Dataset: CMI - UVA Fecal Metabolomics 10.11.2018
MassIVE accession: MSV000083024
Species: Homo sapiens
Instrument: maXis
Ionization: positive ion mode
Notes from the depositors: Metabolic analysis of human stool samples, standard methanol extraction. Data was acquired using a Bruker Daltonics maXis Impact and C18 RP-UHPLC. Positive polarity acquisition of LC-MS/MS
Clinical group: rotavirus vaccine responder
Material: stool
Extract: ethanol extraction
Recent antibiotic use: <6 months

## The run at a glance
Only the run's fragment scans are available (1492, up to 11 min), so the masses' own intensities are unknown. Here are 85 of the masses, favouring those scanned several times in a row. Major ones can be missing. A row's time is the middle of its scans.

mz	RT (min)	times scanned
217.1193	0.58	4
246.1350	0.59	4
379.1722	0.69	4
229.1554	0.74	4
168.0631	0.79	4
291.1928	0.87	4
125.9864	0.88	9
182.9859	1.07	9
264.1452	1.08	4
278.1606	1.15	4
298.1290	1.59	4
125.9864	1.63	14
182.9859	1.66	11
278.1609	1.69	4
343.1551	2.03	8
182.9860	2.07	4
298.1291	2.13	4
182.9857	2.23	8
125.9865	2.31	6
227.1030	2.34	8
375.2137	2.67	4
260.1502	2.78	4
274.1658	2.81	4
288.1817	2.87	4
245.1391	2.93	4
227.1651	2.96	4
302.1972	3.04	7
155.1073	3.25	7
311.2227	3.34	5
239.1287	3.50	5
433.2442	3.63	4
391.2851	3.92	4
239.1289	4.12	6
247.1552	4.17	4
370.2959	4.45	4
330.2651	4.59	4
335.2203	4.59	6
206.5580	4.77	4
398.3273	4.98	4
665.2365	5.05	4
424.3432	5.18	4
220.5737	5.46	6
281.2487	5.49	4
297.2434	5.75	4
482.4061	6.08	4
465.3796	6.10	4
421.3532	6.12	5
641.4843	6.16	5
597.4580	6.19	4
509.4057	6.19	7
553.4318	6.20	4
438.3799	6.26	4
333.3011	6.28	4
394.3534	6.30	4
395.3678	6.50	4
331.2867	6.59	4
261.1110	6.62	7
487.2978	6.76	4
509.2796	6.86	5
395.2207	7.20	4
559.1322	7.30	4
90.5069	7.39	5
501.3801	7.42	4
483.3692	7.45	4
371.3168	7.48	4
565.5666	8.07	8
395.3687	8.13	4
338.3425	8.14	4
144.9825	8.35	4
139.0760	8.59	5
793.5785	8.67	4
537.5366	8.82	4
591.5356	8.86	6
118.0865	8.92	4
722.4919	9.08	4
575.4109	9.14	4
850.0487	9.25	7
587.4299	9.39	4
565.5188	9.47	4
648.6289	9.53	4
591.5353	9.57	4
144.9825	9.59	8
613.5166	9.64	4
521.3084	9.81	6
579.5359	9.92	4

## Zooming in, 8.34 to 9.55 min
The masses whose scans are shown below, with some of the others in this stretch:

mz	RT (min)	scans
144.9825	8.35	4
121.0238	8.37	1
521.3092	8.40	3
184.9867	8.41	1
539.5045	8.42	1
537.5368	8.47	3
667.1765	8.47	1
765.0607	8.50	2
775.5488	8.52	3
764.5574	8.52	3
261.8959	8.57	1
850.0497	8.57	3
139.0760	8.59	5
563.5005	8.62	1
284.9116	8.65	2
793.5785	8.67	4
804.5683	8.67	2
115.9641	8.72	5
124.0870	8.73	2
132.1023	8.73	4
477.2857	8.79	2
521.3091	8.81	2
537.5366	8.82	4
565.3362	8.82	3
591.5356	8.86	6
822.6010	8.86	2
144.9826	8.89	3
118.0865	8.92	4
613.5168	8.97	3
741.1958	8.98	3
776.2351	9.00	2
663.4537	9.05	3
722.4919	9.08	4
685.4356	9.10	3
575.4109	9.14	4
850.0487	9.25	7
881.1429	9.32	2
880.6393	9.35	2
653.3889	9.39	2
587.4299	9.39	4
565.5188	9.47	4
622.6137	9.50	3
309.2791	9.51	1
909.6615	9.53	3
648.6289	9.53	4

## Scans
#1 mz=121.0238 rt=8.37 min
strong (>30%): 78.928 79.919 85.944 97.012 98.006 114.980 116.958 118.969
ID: Reads as inorganic or metal-containing ion.

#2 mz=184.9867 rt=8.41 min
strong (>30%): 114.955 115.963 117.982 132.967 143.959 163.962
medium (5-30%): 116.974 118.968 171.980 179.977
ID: Reads as inorganic or metal-containing ion.

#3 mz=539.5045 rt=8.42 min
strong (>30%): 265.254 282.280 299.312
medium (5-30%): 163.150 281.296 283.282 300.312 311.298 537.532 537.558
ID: Ion formula probably C34H67O4+. This scan alone may not settle the call. Some main peaks are unassigned, so the spectrum may be mixed.

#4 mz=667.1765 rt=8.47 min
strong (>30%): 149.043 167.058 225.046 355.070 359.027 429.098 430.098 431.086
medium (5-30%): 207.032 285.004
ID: Reads as siloxane background ion. This scan alone may not settle the call.

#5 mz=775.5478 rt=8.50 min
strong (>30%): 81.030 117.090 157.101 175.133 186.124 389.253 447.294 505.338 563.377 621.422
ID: By mass alone: 157.101 C12H13+.

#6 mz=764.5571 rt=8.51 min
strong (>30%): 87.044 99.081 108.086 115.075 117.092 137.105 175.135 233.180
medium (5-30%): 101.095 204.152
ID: Ion formula probably C44H79NO7P+. This scan alone may not settle the call.

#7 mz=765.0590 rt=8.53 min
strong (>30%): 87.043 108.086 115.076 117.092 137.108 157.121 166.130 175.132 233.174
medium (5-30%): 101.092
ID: By mass alone: 137.108 C8H13N2+, 115.076 C6H11O2+.

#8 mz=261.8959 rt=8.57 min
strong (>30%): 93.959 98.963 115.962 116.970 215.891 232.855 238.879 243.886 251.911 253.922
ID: Ion formula probably C4H2BrNNaO6+.

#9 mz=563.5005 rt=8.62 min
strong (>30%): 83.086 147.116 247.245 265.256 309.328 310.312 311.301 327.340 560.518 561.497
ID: By mass alone: 83.086 C6H11+.

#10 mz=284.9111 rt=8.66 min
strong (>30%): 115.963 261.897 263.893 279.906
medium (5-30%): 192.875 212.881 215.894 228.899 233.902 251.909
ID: Reads as inorganic or metal-containing ion.

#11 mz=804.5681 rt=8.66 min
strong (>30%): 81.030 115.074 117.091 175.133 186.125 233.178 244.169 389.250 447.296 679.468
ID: Unknown.

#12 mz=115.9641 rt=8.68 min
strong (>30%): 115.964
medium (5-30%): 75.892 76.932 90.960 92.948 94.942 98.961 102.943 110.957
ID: Reads as inorganic or metal-containing ion.

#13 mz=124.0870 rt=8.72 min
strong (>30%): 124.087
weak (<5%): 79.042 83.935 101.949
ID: C6H10N3+; most likely C6H9N3 as [M+H]+. No structure assigned.

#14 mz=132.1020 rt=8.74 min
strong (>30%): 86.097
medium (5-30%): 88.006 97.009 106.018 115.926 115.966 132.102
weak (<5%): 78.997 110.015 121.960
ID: C6H14NO2+; most likely C6H13NO2 as [M+H]+. No structure assigned. This scan alone may not settle the call.
Fragment ions:
- m/z 86.097 C5H12N+
- m/z 132.102 C6H14NO2+ (precursor)
Candidates for C6H13NO2 [M+H]+, with the chance of each:
- Leucine, CC(C)CC(N)C(=O)O, p=0.12
- Isoleucine, CCC(C)C(N)C(=O)O, p=0.06
- Norleucine, CCCCC(N)C(=O)O, p=0.04
- other, p=0.78

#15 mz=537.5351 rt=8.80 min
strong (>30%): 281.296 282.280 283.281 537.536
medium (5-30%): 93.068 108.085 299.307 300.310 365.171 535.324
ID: C34H69N2O2+; most likely C34H68N2O2 as [M+H]+. No structure assigned. This scan alone may not settle the call.
Fragment ions:
- m/z 281.296 C18H37N2+
- m/z 282.280 C18H36NO+
- m/z 299.307 C18H39N2O+
- m/z 537.536 C34H69N2O2+ (precursor)
Candidates for C34H68N2O2 [M+H]+, with the chance of each:
- N-[2-(hexadecanoylamino)ethyl]hexadecanamide, CCCCCCCCCCCCCCCC(=O)NCCNC(=O)CCCCCCCCCCCCCCC, p=0.15
- 2-hexyl-N-[2-(2-hexyldecanoylamino)ethyl]decanamide, CCCCCCCCC(CCCCCC)C(=O)NCCNC(=O)C(CCCCCC)CCCCCCCC, p=0.04
- other, p=0.81

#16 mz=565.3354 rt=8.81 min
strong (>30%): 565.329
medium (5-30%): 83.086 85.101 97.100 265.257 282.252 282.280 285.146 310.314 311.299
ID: By mass alone: 85.101 C6H13+, 83.086 C6H11+.

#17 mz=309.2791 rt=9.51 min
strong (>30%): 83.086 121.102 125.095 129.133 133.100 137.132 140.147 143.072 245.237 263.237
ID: Ion formula probably C20H37O2+.

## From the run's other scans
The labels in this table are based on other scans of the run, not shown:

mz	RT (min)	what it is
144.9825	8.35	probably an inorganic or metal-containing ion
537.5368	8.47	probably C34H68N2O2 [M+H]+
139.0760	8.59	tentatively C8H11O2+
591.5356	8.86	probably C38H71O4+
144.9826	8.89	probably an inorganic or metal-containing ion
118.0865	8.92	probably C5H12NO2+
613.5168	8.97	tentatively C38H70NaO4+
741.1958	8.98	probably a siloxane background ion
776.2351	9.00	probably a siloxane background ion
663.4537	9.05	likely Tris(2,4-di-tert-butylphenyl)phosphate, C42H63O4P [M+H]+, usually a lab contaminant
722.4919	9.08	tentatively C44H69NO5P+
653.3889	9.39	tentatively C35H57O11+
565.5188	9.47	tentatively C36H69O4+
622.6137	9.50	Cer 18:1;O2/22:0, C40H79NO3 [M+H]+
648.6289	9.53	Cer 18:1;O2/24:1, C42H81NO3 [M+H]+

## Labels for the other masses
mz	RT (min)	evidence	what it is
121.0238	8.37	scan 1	probably an inorganic or metal-containing ion
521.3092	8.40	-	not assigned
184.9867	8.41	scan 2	probably an inorganic or metal-containing ion
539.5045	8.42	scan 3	tentatively C34H67O4+ (the spectrum may be mixed)
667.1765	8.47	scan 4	probably a siloxane background ion
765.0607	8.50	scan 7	not assigned
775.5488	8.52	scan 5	not assigned
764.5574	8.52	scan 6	tentatively C44H79NO7P+
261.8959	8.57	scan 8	tentatively C4H2BrNNaO6+
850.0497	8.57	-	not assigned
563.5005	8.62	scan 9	not assigned
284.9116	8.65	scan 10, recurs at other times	probably an inorganic or metal-containing ion (perhaps background, or a peak's tail)
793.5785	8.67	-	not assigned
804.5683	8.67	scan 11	not assigned
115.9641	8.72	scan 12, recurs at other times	probably an inorganic or metal-containing ion (perhaps background, or a peak's tail)
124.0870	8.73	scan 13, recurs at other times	probably C6H9N3 [M+H]+ (perhaps background, or a peak's tail)
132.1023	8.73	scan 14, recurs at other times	probably C6H13NO2 [M+H]+ (perhaps background, or a peak's tail)
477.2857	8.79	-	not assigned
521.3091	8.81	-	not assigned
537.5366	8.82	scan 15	probably C34H68N2O2 [M+H]+
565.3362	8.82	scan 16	not assigned
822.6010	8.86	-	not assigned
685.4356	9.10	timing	probably [M+Na]+ of the molecule that gives 663.4537 (likely Tris(2,4-di-tert-butylphenyl)phosphate), usually a lab contaminant
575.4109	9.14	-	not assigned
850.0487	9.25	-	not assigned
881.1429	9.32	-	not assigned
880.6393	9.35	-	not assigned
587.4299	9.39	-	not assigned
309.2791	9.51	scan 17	tentatively C20H37O2+
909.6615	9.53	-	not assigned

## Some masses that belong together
- At 9.05 min, 2 masses probably come from one molecule, likely Tris(2,4-di-tert-butylphenyl)phosphate (C42H63O4P), usually a lab contaminant: 663.4537 [M+H]+ and 685.4356 [M+Na]+.